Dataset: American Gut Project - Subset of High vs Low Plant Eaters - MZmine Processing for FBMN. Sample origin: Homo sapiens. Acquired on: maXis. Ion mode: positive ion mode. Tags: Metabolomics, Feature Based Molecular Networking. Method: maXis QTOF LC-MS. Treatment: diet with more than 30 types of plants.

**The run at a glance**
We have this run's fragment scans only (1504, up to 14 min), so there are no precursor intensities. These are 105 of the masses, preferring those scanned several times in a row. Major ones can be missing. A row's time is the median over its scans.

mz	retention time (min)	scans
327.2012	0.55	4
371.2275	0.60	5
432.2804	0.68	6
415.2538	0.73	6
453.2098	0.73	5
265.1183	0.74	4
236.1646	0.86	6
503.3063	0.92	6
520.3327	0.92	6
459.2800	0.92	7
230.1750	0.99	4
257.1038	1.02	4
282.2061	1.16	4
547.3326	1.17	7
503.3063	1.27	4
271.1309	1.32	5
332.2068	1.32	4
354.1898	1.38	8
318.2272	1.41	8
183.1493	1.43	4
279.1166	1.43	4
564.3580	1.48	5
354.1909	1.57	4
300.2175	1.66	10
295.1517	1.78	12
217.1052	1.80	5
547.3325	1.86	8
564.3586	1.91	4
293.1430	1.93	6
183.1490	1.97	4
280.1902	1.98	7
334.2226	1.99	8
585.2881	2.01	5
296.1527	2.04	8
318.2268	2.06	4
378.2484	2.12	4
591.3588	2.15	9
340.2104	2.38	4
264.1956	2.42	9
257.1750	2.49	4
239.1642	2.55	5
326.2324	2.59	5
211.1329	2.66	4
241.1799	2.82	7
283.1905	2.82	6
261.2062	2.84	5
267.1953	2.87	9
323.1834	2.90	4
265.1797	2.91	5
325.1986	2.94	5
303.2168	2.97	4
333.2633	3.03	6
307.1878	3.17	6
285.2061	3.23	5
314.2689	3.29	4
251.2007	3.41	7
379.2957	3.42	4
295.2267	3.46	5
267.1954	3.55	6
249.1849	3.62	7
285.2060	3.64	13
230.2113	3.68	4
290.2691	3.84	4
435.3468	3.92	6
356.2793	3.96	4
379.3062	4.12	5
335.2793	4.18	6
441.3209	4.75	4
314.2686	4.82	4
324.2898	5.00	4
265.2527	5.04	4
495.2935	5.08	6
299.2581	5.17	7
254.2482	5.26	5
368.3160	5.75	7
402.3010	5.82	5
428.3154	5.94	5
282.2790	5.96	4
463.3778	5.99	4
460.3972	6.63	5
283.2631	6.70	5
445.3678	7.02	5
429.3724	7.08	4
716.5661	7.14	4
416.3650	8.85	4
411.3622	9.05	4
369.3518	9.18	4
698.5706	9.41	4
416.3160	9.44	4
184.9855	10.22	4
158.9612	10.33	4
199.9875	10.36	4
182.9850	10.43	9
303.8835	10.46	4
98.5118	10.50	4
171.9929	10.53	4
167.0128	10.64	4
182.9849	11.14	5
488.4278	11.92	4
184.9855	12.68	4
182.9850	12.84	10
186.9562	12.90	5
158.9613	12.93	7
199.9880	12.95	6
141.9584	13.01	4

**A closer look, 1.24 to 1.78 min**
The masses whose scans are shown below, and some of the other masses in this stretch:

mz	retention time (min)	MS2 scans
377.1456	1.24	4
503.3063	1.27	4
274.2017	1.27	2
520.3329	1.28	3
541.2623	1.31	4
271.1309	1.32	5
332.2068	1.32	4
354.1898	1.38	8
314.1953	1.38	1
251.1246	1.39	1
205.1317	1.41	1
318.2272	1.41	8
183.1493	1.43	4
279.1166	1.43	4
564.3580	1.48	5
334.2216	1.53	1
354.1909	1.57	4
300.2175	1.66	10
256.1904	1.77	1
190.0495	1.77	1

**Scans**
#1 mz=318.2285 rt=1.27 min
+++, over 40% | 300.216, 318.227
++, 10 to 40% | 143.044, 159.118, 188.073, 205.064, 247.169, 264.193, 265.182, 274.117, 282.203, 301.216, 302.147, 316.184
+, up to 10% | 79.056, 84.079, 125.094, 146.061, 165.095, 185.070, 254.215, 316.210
Ion formula probably C16H32NO5+. A better scan would help confirm this.

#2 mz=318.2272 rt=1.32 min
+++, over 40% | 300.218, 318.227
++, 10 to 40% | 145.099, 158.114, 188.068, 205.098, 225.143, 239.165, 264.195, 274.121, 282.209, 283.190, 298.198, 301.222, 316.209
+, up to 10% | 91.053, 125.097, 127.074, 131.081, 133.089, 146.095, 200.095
Ion formula probably C16H32NO5+. A better scan would help confirm this.

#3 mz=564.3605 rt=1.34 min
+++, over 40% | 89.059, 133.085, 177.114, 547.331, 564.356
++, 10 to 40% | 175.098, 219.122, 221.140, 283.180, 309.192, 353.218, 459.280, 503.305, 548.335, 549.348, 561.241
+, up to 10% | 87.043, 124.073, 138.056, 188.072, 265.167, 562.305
The ion is C24H54NO13+. Confidence 1.00. Class: Organooxygen compounds.
Peak assignments: 564.356 = precursor; 547.331 = C24H51O13+ (NH3 lost); 503.305 = C22H47O12+ (C2H7NO lost); 459.280 = C20H43O11+ (C4H11NO2 lost); 309.192 = C17H27NO4+•; 221.140 = C13H19NO2+•; 219.122 = C10H19O5+; 177.114 = C11H15NO+•; 133.085 = C6H13O3+; 89.059 = C4H9O2+

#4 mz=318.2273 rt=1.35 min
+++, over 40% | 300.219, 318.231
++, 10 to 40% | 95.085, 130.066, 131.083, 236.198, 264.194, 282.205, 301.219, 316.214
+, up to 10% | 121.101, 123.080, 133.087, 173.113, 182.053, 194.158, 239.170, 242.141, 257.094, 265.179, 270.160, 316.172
Ion formula probably C16H32NO5+.

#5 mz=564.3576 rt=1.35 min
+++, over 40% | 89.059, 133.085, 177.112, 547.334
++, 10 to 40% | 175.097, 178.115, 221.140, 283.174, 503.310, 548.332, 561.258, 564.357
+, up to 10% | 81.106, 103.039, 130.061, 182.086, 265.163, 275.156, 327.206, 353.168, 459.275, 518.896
Likely dodecaethylene glycol, OCCOCCOCCOCCOCCOCCOCCOCCOCCOCCOCCOCCO (C24H50O13, [M+NH4]+). Confidence 0.80. Class: Organooxygen compounds. A better scan would help confirm this.
Chance of each structure for C24H50O13 [M+NH4]+: dodecaethylene glycol, OCCOCCOCCOCCOCCOCCOCCOCCOCCOCCOCCOCCO (80%); not listed (20%)
Peak assignments: 564.357 = precursor; 283.174 = C12H27O7+ (*OCCOCCOCCOCCOCCOCCO); 265.163 = C12H25O6+ (*CCOCCOCCOCCOCCOCCO); 221.140 = C13H19NO2+•; 177.112 = C8H17O4+ (*CCOCCOCCOCCO); 175.097 = C8H15O4+; 133.085 = C6H13O3+ (*CCOCCOCCO); 103.039 = C4H7O3+; 89.059 = C4H9O2+ (*CCOCCO)

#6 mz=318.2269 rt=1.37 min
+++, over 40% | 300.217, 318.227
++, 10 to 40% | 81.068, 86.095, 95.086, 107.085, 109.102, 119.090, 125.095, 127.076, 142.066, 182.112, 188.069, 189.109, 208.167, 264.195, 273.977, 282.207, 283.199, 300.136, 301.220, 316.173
Ion formula probably C16H32NO5+.

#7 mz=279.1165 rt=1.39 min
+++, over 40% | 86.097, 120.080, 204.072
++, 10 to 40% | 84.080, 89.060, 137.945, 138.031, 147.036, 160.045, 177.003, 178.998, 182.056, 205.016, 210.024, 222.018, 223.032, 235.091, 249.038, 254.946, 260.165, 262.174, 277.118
Fragments with one fitting formula: 120.080 C8H10N+, 89.060 C4H9O2+, 86.097 C5H12N+, 84.080 C5H10N+. Possible markers: 120.080 (phenylalanine immonium), 86.097 (leucine or isoleucine immonium).

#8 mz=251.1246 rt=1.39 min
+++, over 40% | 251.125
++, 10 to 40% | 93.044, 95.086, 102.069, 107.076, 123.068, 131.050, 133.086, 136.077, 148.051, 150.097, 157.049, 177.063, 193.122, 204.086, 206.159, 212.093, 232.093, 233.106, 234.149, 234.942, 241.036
Fragments with one fitting formula: 133.086 C6H13O3+, 93.044 C5H5N2+. Possible markers: 133.086 (polyethylene glycol unit).

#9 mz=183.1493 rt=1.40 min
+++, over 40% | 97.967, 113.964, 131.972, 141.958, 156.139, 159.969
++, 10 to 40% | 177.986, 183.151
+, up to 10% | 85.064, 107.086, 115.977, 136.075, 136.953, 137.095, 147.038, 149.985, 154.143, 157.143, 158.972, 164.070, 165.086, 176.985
C10H19N2O+; most likely C10H18N2O as [M+H]+. No structure assigned. Much of the strong signal is not assigned to this ion.

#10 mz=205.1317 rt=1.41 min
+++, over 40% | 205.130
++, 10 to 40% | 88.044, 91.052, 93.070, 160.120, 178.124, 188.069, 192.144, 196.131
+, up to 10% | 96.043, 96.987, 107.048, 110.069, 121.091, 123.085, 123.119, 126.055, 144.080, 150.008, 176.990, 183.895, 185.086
Appears at about the same time as scan 9, and together they fit one molecule, C10H18N2O, as [M+H]+ there and [M+Na]+ here. The ion is then C10H18N2NaO+.

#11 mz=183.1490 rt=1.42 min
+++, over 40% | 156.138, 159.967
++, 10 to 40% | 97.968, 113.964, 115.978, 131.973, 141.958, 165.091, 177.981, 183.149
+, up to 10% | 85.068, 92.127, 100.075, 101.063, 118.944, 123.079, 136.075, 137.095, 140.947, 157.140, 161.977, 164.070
C10H19N2O+; most likely C10H18N2O as [M+H]+. No structure assigned. Much of the strong signal is not assigned to this ion.

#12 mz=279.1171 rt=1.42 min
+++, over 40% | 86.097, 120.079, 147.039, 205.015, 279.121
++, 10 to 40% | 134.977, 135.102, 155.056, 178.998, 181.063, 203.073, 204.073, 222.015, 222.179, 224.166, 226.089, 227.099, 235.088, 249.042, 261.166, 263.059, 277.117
Fragments with one fitting formula: 86.097 C5H12N+. Possible markers: 86.097 (leucine or isoleucine immonium).

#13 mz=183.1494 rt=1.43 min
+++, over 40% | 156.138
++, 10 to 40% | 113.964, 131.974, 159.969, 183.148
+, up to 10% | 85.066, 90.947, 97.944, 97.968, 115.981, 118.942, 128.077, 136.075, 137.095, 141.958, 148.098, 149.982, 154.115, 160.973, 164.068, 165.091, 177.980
C10H19N2O+; most likely C10H18N2O as [M+H]+. No structure assigned. Confidence 0.91.
Peak assignments: 183.148 = precursor; 156.138 = C9H18NO+ (HCN lost)

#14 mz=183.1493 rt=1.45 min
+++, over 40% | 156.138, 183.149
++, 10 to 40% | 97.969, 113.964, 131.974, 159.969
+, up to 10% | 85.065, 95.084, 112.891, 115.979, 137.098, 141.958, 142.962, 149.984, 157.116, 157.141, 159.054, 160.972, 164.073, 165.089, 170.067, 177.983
C10H19N2O+; most likely C10H18N2O as [M+H]+. No structure assigned. Confidence 0.92.
Peak assignments: 183.149 = precursor; 156.138 = C9H18NO+ (HCN lost)

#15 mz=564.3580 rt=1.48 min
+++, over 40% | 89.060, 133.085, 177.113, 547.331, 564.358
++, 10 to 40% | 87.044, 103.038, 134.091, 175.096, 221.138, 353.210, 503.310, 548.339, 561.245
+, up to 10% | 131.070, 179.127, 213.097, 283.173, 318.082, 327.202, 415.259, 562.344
Best structure, with high confidence: dodecaethylene glycol, OCCOCCOCCOCCOCCOCCOCCOCCOCCOCCOCCOCCO (C24H50O13, [M+NH4]+). Confidence 0.93. Class: Organooxygen compounds.
Chance of each structure for C24H50O13 [M+NH4]+: dodecaethylene glycol, OCCOCCOCCOCCOCCOCCOCCOCCOCCOCCOCCOCCO (93%); not listed (7%)
Peak assignments: 564.358 = precursor; 547.331 = C24H51O13+ (NH3 lost); 283.173 = C12H27O7+ (*OCCOCCOCCOCCOCCOCCO); 221.138 = C10H21O5+ (*CCOCCOCCOCCOCCO); 213.097 = C7H17O7+; 179.127 = C8H19O4+ (*CCOCCOCCOCCO); 175.096 = C8H15O4+; 133.085 = C6H13O3+ (*CCOCCOCCO); 131.070 = C6H11O3+; 89.060 = C4H9O2+ (*CCOCCO); 87.044 = C4H7O2+

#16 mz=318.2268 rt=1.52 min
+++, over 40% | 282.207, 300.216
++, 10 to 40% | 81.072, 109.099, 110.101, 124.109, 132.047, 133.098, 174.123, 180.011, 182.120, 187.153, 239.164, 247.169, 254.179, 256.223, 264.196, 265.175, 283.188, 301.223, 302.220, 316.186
Ion formula probably C16H32NO5+.

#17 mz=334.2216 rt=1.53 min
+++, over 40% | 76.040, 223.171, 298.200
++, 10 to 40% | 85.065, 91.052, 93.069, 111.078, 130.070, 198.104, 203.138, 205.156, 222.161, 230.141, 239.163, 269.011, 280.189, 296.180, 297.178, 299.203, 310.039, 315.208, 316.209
Losses from the precursor: 2 H2O to 298.200, 3 H2O to 280.189. Fragments with one fitting formula: 93.069 C7H9+, 85.065 C5H9O+.

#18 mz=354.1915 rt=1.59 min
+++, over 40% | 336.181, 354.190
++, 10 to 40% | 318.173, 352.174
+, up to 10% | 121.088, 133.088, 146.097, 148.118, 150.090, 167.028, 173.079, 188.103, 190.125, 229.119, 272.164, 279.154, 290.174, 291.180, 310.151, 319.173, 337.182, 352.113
Ion formula probably C18H28NO6+. A better scan would help confirm this. Confidence 0.81.
Peak assignments: 354.190 = precursor; 336.181 = C18H26NO5+ (H2O lost); 290.174 = C17H24NO3+ (CH2O2 + H2O lost); 272.164 = C17H22NO2+

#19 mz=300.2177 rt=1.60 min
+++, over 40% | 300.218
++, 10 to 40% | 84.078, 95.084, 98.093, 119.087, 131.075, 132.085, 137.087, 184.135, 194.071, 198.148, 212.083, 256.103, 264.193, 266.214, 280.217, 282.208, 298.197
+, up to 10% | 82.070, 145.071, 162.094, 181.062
Ion formula probably C16H30NO4+. A better scan would help confirm this.

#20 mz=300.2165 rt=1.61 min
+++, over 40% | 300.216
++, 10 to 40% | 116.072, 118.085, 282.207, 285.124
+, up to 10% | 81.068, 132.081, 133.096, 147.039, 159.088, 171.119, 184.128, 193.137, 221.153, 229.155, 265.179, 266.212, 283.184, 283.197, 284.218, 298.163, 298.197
Ion formula probably C16H30NO4+.

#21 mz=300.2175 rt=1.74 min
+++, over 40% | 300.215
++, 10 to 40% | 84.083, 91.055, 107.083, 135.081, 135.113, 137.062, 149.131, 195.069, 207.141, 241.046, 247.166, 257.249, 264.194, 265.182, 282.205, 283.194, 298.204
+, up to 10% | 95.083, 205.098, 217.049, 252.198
Ion formula probably C16H30NO4+.

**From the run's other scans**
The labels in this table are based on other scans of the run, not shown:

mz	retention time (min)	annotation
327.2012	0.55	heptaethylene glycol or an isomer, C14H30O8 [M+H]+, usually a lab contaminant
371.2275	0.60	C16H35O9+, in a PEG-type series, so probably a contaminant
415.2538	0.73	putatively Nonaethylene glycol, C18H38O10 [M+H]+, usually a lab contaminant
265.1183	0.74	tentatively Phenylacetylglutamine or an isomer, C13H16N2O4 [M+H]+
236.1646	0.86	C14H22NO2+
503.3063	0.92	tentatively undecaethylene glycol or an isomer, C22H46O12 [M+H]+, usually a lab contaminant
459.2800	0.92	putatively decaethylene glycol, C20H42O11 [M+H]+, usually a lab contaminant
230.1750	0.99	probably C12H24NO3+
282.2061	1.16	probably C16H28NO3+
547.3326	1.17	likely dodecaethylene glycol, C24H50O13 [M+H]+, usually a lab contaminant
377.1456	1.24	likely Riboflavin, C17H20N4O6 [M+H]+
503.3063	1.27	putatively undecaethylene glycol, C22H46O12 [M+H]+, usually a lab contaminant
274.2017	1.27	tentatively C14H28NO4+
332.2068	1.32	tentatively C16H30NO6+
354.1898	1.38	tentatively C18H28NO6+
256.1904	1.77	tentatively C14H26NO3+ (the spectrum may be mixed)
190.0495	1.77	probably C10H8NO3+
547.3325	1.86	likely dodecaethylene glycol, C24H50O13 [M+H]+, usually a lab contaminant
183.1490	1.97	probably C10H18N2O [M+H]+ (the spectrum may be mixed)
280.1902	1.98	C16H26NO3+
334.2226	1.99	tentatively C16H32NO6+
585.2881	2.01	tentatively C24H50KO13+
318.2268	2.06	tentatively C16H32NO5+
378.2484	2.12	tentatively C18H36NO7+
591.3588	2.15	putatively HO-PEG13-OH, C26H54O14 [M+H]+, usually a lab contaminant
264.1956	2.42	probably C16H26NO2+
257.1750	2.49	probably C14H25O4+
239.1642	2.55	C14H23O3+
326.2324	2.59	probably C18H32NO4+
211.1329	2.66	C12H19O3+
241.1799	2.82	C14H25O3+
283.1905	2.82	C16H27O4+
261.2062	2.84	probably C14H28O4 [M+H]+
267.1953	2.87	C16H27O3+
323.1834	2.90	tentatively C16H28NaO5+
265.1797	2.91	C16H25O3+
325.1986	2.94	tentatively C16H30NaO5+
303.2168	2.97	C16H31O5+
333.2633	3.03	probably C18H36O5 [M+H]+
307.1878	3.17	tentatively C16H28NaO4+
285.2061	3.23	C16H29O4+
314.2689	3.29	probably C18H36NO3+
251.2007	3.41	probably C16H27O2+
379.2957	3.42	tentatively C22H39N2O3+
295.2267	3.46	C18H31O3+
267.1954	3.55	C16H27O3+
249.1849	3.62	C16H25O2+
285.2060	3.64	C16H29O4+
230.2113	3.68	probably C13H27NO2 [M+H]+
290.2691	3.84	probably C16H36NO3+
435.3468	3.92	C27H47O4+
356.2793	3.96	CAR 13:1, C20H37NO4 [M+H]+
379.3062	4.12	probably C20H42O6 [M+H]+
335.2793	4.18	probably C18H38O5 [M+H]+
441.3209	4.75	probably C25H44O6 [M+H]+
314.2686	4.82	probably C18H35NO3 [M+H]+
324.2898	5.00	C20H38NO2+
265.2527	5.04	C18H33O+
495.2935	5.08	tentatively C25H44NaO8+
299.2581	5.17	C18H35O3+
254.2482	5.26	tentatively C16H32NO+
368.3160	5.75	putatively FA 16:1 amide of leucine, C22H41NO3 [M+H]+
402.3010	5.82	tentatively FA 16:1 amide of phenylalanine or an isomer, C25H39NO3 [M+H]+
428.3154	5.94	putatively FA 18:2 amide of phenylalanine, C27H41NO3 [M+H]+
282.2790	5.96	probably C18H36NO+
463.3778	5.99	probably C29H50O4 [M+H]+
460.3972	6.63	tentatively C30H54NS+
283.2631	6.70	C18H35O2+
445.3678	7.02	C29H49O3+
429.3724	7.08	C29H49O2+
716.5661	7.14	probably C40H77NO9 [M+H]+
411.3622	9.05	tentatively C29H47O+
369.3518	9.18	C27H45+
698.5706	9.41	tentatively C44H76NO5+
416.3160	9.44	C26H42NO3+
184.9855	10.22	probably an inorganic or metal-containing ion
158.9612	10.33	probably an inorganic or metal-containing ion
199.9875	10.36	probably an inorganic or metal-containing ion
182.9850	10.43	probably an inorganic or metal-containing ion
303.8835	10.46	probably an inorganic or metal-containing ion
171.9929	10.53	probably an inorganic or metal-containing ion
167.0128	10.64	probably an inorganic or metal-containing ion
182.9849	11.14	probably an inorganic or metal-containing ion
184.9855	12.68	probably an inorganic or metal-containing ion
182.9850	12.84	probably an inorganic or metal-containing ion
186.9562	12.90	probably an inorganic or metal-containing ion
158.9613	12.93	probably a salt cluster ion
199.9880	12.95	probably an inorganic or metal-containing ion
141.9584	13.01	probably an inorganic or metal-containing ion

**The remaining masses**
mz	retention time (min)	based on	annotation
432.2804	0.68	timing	probably [M+NH4]+ of the molecule that gives 415.2538 (putatively Nonaethylene glycol), usually a lab contaminant
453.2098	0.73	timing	probably [M+K]+ of the molecule that gives 415.2538 (putatively Nonaethylene glycol), usually a lab contaminant
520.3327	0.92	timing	probably [M+NH4]+ of the molecule that gives 503.3063 (tentatively undecaethylene glycol or an isomer), usually a lab contaminant
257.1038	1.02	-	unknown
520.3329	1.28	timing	probably [M+NH4]+ of the molecule that gives 503.3063 (putatively undecaethylene glycol), usually a lab contaminant
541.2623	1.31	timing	probably [M+K]+ of the molecule that gives 503.3063 (putatively undecaethylene glycol), usually a lab contaminant
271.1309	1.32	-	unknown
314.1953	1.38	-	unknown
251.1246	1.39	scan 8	unknown
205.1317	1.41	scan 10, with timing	probably [M+Na]+ of the molecule that gives 183.1493 (C10H18N2O)
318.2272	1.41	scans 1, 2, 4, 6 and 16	tentatively C16H32NO5+
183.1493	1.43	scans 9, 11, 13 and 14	probably C10H18N2O [M+H]+ (the spectrum may be mixed)
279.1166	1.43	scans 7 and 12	unknown
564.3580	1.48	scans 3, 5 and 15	likely dodecaethylene glycol, C24H50O13 [M+NH4]+, usually a lab contaminant
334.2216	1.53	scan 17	unknown
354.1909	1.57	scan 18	tentatively C18H28NO6+
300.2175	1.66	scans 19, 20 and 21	tentatively C16H30NO4+
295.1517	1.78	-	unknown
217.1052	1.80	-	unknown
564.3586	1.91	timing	probably [M+NH4]+ of the molecule that gives 547.3325 (likely dodecaethylene glycol), usually a lab contaminant
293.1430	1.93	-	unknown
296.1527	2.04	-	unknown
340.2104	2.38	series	likely a PEG-type polymer or detergent, one of a series 44.026 Da apart in neutral mass
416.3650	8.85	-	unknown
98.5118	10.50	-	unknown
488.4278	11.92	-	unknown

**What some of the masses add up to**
- At 0.73 min, 3 masses probably come from one molecule, putatively Nonaethylene glycol (C18H38O10), usually a lab contaminant: 415.2538 [M+H]+, 432.2804 [M+NH4]+ and 453.2098 [M+K]+.
- At 0.92 min, 2 masses probably come from one molecule, tentatively undecaethylene glycol or an isomer (C22H46O12), usually a lab contaminant: 503.3063 [M+H]+ and 520.3327 [M+NH4]+.
- At 1.27 min, 3 masses probably come from one molecule, putatively undecaethylene glycol (C22H46O12), usually a lab contaminant: 503.3063 [M+H]+, 520.3329 [M+NH4]+ and 541.2623 [M+K]+.
- At 1.43 min, 2 masses probably come from one molecule, C10H18N2O: 183.1493 [M+H]+ and 205.1317 [M+Na]+.
- At 1.86 min, 2 masses probably come from one molecule, likely dodecaethylene glycol (C24H50O13), usually a lab contaminant: 547.3325 [M+H]+ and 564.3586 [M+NH4]+.